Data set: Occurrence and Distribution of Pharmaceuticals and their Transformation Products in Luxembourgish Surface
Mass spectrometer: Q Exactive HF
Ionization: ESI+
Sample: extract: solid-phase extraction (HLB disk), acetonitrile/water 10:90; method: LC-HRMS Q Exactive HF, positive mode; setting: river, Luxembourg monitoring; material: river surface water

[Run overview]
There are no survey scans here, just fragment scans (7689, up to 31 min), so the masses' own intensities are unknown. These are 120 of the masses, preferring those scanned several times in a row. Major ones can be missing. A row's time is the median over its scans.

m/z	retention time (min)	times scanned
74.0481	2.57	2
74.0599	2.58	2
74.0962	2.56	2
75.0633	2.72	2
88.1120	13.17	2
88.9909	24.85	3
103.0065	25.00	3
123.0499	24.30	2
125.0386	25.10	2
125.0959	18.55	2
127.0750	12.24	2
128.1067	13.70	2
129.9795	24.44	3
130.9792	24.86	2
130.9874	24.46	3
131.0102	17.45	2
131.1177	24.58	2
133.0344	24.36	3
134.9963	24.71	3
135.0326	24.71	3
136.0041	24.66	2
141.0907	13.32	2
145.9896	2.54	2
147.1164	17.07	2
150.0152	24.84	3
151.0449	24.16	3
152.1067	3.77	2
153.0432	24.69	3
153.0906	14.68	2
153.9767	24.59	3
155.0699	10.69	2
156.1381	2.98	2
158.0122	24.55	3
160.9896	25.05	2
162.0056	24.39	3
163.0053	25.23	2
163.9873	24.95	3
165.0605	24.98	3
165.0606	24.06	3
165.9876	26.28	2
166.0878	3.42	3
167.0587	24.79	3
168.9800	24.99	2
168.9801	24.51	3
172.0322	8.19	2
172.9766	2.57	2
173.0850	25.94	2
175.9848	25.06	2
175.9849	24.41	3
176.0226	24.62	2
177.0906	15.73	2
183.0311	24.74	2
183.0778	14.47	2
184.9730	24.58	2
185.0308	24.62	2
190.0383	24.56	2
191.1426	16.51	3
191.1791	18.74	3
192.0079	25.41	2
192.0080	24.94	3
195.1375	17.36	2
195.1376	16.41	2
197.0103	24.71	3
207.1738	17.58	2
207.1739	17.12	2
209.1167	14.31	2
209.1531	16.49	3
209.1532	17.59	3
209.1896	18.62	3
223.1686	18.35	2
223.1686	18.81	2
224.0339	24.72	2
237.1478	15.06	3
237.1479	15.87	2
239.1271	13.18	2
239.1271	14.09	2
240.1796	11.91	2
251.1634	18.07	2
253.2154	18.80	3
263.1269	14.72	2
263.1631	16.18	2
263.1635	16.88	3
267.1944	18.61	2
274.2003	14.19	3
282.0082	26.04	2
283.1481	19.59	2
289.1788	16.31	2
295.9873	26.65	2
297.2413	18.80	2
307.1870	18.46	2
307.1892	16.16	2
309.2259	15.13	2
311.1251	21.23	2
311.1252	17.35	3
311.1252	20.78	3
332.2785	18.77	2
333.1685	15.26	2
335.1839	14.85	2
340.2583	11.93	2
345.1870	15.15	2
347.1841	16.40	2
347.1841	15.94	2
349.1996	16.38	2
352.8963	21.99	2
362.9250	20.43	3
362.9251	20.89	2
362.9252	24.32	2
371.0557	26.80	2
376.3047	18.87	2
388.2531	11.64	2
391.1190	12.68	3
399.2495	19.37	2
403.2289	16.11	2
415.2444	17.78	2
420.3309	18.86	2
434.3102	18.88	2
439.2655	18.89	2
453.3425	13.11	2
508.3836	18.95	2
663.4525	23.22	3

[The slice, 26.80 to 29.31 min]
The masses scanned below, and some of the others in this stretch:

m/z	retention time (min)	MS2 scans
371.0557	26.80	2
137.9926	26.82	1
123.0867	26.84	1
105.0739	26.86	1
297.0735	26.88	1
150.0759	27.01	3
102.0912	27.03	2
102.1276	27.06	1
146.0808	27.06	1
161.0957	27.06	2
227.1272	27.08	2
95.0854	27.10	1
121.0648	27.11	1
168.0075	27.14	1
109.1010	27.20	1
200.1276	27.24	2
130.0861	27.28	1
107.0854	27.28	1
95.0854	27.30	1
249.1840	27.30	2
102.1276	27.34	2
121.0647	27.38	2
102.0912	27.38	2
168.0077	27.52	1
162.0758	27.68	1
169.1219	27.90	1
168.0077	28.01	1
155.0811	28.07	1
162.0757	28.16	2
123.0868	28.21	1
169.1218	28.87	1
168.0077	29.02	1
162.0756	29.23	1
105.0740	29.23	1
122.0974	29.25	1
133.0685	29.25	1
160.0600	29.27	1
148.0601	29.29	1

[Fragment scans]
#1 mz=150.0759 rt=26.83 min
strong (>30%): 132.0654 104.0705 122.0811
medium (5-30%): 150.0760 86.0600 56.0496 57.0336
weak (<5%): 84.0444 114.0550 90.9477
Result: C5H12NO4+; most likely C5H11NO4 as [M+H]+. No structure assigned.
Ranked candidates for C5H11NO4 [M+H]+:
  N-[1,3-dihydroxy-2-(hydroxymethyl)propan-2-yl]formamide, O=CNC(CO)(CO)CO, p=17%
  N-(2,3,4-trihydroxybutyl)formamide, O=CNCC(O)C(O)CO, p=6%
  something else, p=77%
Peaks:
  m/z 150.0760 C5H12NO4+ precursor
  m/z 132.0654 C5H10NO3+ (loss of H2O)
  m/z 122.0811 C4H12NO3+ (loss of CO)
  m/z 104.0705 C4H10NO2+ (loss of CH2O2)
  m/z 86.0600 C4H8NO+ (loss of CH2O2 + H2O)
  m/z 57.0336 C3H5O+ (loss of C2H7NO3)
  m/z 56.0496 C3H6N+ (loss of C2H6O4)

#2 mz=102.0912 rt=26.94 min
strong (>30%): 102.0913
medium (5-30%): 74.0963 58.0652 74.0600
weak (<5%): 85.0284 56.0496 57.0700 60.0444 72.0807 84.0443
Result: The ion is C5H12NO+.
Peaks:
  m/z 102.0913 C5H12NO+ precursor
  m/z 74.0963 C4H12N+ (loss of CO)
  m/z 74.0600 C3H8NO+ (loss of C2H4)
  m/z 72.0807 C4H10N+ (loss of CH2O)
  m/z 60.0444 C2H6NO+ (loss of C3H6)
  m/z 58.0652 C3H8N+ (loss of C2H4O)
  m/z 57.0700 C4H9+ (loss of CH3NO)
  m/z 56.0496 C3H6N+ (loss of C2H6O)

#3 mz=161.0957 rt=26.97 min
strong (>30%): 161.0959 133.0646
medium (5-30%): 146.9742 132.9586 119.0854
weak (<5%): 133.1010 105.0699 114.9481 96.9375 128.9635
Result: The ion is C11H13O+.
Peaks:
  m/z 161.0959 C11H13O+ precursor
  m/z 133.1010 C10H13+ (loss of CO)
  m/z 133.0646 C9H9O+ (loss of C2H4)
  m/z 119.0854 C9H11+ (loss of C2H2O)
  m/z 105.0699 C8H9+ (loss of C3H4O)

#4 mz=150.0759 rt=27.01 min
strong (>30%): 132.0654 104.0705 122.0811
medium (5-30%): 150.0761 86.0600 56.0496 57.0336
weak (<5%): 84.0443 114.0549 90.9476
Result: C5H12NO4+; most likely C5H11NO4 as [M+H]+. No structure assigned.
Ranked candidates for C5H11NO4 [M+H]+:
  N-[1,3-dihydroxy-2-(hydroxymethyl)propan-2-yl]formamide, O=CNC(CO)(CO)CO, p=17%
  N-(2,3,4-trihydroxybutyl)formamide, O=CNCC(O)C(O)CO, p=6%
  something else, p=77%
Peaks:
  m/z 150.0761 C5H12NO4+ precursor
  m/z 132.0654 C5H10NO3+ (loss of H2O)
  m/z 122.0811 C4H12NO3+ (loss of CO)
  m/z 104.0705 C4H10NO2+ (loss of CH2O2)
  m/z 86.0600 C4H8NO+ (loss of CH2O2 + H2O)
  m/z 57.0336 C3H5O+ (loss of C2H7NO3)
  m/z 56.0496 C3H6N+ (loss of C2H6O4)

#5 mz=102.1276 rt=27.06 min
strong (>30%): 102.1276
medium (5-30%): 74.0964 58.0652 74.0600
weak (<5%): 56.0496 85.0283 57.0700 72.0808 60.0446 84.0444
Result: C6H16N+; most likely C6H15N as [M+H]+. No structure assigned. Likely class: Organonitrogen compounds.
Ranked candidates for C6H15N [M+H]+:
  Triethylamine, CCN(CC)CC, p=44%
  something else, p=56%
Peaks:
  m/z 102.1276 C6H16N+ precursor
  m/z 74.0964 C4H12N+ (loss of C2H4)
  m/z 72.0808 C4H10N+ (loss of C2H6)
  m/z 58.0652 C3H8N+ (loss of C3H8)
  m/z 57.0700 C4H9+ (loss of C2H7N)

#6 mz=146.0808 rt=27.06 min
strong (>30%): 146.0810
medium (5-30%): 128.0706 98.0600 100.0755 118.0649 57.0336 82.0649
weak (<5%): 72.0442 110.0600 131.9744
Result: The ion is C6H12NO3+.
Peaks:
  m/z 146.0810 C6H12NO3+ precursor
  m/z 128.0706 C6H10NO2+ (loss of H2O)
  m/z 110.0600 C6H8NO+ (loss of 2 H2O)
  m/z 100.0755 C5H10NO+ (loss of CH2O2)
  m/z 98.0600 C5H8NO+ (loss of CH4O2)
  m/z 82.0649 C5H8N+ (loss of CH2O2 + H2O)
  m/z 72.0442 C3H6NO+ (loss of C3H6O2)
  m/z 57.0336 C3H5O+ (loss of C3H7NO2)

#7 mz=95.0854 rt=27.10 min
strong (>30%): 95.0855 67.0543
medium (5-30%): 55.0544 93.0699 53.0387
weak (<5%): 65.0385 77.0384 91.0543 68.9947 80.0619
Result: The ion is C7H11+.
Peaks:
  m/z 95.0855 C7H11+ precursor
  m/z 67.0543 C5H7+ (loss of C2H4)
  m/z 65.0385 C5H5+ (loss of C2H6)
  m/z 55.0544 C4H7+ (loss of C3H4)
  m/z 53.0387 C4H5+ (loss of C3H6)

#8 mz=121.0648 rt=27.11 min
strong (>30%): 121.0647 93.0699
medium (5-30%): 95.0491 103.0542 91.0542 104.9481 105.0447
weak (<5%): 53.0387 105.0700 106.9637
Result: The ion is C8H9O+.
Peaks:
  m/z 121.0647 C8H9O+ precursor
  m/z 103.0542 C8H7+ (loss of H2O)
  m/z 95.0491 C6H7O+ (loss of C2H2)
  m/z 93.0699 C7H9+ (loss of CO)
  m/z 91.0542 C7H7+ (loss of CH2O)
  m/z 53.0387 C4H5+ (loss of C4H4O)

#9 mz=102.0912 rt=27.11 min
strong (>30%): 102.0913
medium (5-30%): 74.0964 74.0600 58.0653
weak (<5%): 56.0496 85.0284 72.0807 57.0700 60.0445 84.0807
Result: The ion is C5H12NO+.
Peaks:
  m/z 102.0913 C5H12NO+ precursor
  m/z 84.0807 C5H10N+ (loss of H2O)
  m/z 74.0964 C4H12N+ (loss of CO)
  m/z 74.0600 C3H8NO+ (loss of C2H4)
  m/z 72.0807 C4H10N+ (loss of CH2O)
  m/z 60.0445 C2H6NO+ (loss of C3H6)
  m/z 58.0653 C3H8N+ (loss of C2H4O)
  m/z 57.0700 C4H9+ (loss of CH3NO)
  m/z 56.0496 C3H6N+ (loss of C2H6O)

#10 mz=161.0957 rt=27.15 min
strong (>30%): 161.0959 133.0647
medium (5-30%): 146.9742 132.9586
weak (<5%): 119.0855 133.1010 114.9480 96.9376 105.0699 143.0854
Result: The ion is C11H13O+.
Peaks:
  m/z 161.0959 C11H13O+ precursor
  m/z 143.0854 C11H11+ (loss of H2O)
  m/z 133.1010 C10H13+ (loss of CO)
  m/z 133.0647 C9H9O+ (loss of C2H4)
  m/z 119.0855 C9H11+ (loss of C2H2O)
  m/z 105.0699 C8H9+ (loss of C3H4O)

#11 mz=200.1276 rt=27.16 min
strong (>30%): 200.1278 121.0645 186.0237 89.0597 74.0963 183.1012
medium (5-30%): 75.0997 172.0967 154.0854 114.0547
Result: The ion is C10H18NO3+. Likely class: Phenol ethers.
Peaks:
  m/z 200.1278 C10H18NO3+ precursor
  m/z 183.1012 C10H15O3+ (loss of NH3)
  m/z 172.0967 C8H14NO3+ (loss of C2H4)
  m/z 154.0854 C8H12NO2+ (loss of C2H6O)
  m/z 121.0645 C8H9O+
  m/z 89.0597 C4H9O2+

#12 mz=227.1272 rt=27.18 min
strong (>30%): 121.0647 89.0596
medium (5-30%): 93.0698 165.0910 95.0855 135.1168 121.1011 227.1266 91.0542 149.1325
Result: Tentative composition C12H19O4+.
Peaks:
  m/z 227.1266 C12H19O4+ precursor
  m/z 165.0910 C10H13O2+ (loss of C2H6O2)
  m/z 149.1325 C11H17+ (loss of CH2O4)
  m/z 135.1168 C10H15+ (loss of C2H4O4)
  m/z 121.1011 C9H13+
  m/z 121.0647 C8H9O+
  m/z 95.0855 C7H11+
  m/z 93.0698 C7H9+
  m/z 91.0542 C7H7+
  m/z 89.0596 C4H9O2+

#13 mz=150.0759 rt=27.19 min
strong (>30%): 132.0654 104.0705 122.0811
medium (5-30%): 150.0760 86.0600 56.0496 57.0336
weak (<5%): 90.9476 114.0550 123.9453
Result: C5H12NO4+; most likely C5H11NO4 as [M+H]+. No structure assigned.
Ranked candidates for C5H11NO4 [M+H]+:
  N-[1,3-dihydroxy-2-(hydroxymethyl)propan-2-yl]formamide, O=CNC(CO)(CO)CO, p=17%
  N-(2,3,4-trihydroxybutyl)formamide, O=CNCC(O)C(O)CO, p=6%
  something else, p=77%
Peaks:
  m/z 150.0760 C5H12NO4+ precursor
  m/z 132.0654 C5H10NO3+ (loss of H2O)
  m/z 122.0811 C4H12NO3+ (loss of CO)
  m/z 104.0705 C4H10NO2+ (loss of CH2O2)
  m/z 86.0600 C4H8NO+ (loss of CH2O2 + H2O)
  m/z 57.0336 C3H5O+ (loss of C2H7NO3)
  m/z 56.0496 C3H6N+ (loss of C2H6O4)

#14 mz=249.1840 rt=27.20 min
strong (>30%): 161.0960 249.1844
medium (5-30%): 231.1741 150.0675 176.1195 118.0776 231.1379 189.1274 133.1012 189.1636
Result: Tentative composition C16H25O2+.
Peaks:
  m/z 249.1844 C16H25O2+ precursor
  m/z 231.1741 C16H23O+ (loss of H2O)
  m/z 189.1636 C14H21+ (loss of C2H4O2)
  m/z 189.1274 C13H17O+ (loss of C3H8O)
  m/z 176.1195 C12H16O+•
  m/z 161.0960 C11H13O+ (loss of C5H12O)
  m/z 150.0675 C9H10O2+•
  m/z 133.1012 C10H13+

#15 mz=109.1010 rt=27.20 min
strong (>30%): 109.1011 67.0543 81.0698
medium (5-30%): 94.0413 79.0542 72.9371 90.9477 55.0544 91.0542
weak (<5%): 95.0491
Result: The ion is C8H13+.
Peaks:
  m/z 109.1011 C8H13+ precursor
  m/z 81.0698 C6H9+ (loss of C2H4)
  m/z 79.0542 C6H7+ (loss of C2H6)
  m/z 67.0543 C5H7+ (loss of C3H6)
  m/z 55.0544 C4H7+ (loss of C4H6)

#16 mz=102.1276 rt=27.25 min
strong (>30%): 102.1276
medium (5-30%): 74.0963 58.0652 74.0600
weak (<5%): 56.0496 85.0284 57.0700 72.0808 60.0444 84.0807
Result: C6H16N+; most likely C6H15N as [M+H]+. No structure assigned. Likely class: Organonitrogen compounds.
Ranked candidates for C6H15N [M+H]+:
  Triethylamine, CCN(CC)CC, p=44%
  something else, p=56%
Peaks:
  m/z 102.1276 C6H16N+ precursor
  m/z 74.0963 C4H12N+ (loss of C2H4)
  m/z 72.0808 C4H10N+ (loss of C2H6)
  m/z 58.0652 C3H8N+ (loss of C3H8)
  m/z 57.0700 C4H9+ (loss of C2H7N)

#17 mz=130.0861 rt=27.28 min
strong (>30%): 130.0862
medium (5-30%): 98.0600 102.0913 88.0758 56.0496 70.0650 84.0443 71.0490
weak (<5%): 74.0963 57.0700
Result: The ion is C6H12NO2+.
Peaks:
  m/z 130.0862 C6H12NO2+ precursor
  m/z 102.0913 C5H12NO+ (loss of CO)
  m/z 98.0600 C5H8NO+ (loss of CH4O)
  m/z 88.0758 C4H10NO+ (loss of C2H2O)
  m/z 84.0443 C4H6NO+ (loss of C2H6O)
  m/z 74.0963 C4H12N+ (loss of C2O2)
  m/z 71.0490 C4H7O+ (loss of C2H5NO)
  m/z 70.0650 C4H8N+ (loss of C2H4O2)
  m/z 57.0700 C4H9+ (loss of C2H3NO2)
  m/z 56.0496 C3H6N+ (loss of C3H6O2)

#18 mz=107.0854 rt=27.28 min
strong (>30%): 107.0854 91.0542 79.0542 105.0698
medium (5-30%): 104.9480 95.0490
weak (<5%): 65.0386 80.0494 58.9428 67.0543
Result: The ion is C8H11+.
Ranked candidates for C8H12O [M+H-H2O]+:
  2,5-dimethylcyclohexa-2,4-dien-1-ol, CC1=CC=C(C)C(O)C1, p=7%
  1,5-dimethylcyclohexa-2,4-dien-1-ol, CC1=CC=CC(C)(O)C1, p=6%
  1,4-dimethylcyclohexa-2,4-dien-1-ol, CC1=CCC(C)(O)C=C1, p=5%
  something else, p=82%
Peaks:
  m/z 107.0854 C8H11+ precursor
  m/z 91.0542 C7H7+ (loss of CH4)
  m/z 79.0542 C6H7+ (loss of C2H4)
  m/z 67.0543 C5H7+ (loss of C3H4)
  m/z 65.0386 C5H5+ (loss of C3H6)

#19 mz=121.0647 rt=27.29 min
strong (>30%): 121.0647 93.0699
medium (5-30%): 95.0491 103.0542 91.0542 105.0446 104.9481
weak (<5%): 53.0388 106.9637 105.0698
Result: The ion is C8H9O+.
Peaks:
  m/z 121.0647 C8H9O+ precursor
  m/z 103.0542 C8H7+ (loss of H2O)
  m/z 95.0491 C6H7O+ (loss of C2H2)
  m/z 93.0699 C7H9+ (loss of CO)
  m/z 91.0542 C7H7+ (loss of CH2O)
  m/z 53.0388 C4H5+ (loss of C4H4O)

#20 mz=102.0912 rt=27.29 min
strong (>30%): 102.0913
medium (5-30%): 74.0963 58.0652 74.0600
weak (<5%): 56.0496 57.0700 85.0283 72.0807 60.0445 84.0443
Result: The ion is C5H12NO+.
Peaks:
  m/z 102.0913 C5H12NO+ precursor
  m/z 74.0963 C4H12N+ (loss of CO)
  m/z 74.0600 C3H8NO+ (loss of C2H4)
  m/z 72.0807 C4H10N+ (loss of CH2O)
  m/z 60.0445 C2H6NO+ (loss of C3H6)
  m/z 58.0652 C3H8N+ (loss of C2H4O)
  m/z 57.0700 C4H9+ (loss of CH3NO)
  m/z 56.0496 C3H6N+ (loss of C2H6O)

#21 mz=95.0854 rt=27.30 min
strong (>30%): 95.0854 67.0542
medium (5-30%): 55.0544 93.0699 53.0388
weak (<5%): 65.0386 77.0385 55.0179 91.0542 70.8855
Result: The ion is C7H11+.
Peaks:
  m/z 95.0854 C7H11+ precursor
  m/z 67.0542 C5H7+ (loss of C2H4)
  m/z 65.0386 C5H5+ (loss of C2H6)
  m/z 55.0544 C4H7+ (loss of C3H4)
  m/z 53.0388 C4H5+ (loss of C3H6)

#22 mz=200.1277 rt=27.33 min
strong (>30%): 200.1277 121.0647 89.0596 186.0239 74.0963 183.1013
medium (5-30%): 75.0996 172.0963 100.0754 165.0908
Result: The ion is C10H18NO3+. Likely class: Phenol ethers.
Peaks:
  m/z 200.1277 C10H18NO3+ precursor
  m/z 183.1013 C10H15O3+ (loss of NH3)
  m/z 172.0963 C8H14NO3+ (loss of C2H4)
  m/z 165.0908 C10H13O2+ (loss of H2O + NH3)
  m/z 121.0647 C8H9O+
  m/z 89.0596 C4H9O2+

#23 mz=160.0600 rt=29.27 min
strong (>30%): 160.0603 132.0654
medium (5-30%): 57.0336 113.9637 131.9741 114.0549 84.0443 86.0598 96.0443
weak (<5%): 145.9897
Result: The ion is C6H10NO4+.
Peaks:
  m/z 160.0603 C6H10NO4+ precursor
  m/z 132.0654 C5H10NO3+ (loss of CO)
  m/z 114.0549 C5H8NO2+ (loss of CH2O2)
  m/z 96.0443 C5H6NO+ (loss of CH2O2 + H2O)
  m/z 86.0598 C4H8NO+ (loss of C2H2O3)
  m/z 84.0443 C4H6NO+ (loss of C2H4O3)
  m/z 57.0336 C3H5O+

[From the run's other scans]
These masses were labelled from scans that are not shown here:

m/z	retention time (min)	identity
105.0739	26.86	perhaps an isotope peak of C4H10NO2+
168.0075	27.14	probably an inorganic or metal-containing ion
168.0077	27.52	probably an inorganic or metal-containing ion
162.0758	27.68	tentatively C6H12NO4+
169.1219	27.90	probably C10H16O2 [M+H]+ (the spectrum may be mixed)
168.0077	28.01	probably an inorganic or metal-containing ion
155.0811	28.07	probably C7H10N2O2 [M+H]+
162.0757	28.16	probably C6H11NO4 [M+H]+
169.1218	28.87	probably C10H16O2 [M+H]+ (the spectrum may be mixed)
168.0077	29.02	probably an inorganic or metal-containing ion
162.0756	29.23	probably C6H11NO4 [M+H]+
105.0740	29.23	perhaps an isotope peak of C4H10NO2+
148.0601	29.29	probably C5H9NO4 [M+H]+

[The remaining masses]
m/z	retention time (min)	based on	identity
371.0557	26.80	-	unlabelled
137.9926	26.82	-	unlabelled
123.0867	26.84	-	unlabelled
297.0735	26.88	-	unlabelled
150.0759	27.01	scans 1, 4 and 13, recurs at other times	probably C5H11NO4 [M+H]+ (perhaps background, or a peak's tail)
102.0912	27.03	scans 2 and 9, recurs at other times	C5H12NO+ (perhaps background, or a peak's tail)
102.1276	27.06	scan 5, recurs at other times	probably C6H15N [M+H]+ (perhaps background, or a peak's tail)
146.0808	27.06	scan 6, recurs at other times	C6H12NO3+ (perhaps background, or a peak's tail)
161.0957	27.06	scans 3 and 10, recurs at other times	C11H13O+ (perhaps background, or a peak's tail)
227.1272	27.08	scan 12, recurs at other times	tentatively C12H19O4+ (perhaps background, or a peak's tail)
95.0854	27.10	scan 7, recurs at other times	C7H11+ (perhaps background, or a peak's tail)
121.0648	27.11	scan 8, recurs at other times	C8H9O+ (perhaps background, or a peak's tail)
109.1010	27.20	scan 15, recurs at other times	C8H13+ (perhaps background, or a peak's tail)
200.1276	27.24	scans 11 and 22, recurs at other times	C10H18NO3+ (perhaps background, or a peak's tail)
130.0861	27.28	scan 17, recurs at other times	C6H12NO2+ (perhaps background, or a peak's tail)
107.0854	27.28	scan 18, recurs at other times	C8H11+ (perhaps background, or a peak's tail)
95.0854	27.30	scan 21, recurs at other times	C7H11+ (perhaps background, or a peak's tail)
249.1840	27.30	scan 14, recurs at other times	tentatively C16H25O2+ (perhaps background, or a peak's tail)
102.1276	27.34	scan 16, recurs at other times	probably C6H15N [M+H]+ (perhaps background, or a peak's tail)
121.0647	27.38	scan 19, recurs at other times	C8H9O+ (perhaps background, or a peak's tail)
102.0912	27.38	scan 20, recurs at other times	C5H12NO+ (perhaps background, or a peak's tail)
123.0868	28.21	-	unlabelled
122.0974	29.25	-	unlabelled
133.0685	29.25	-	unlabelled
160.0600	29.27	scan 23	C6H10NO4+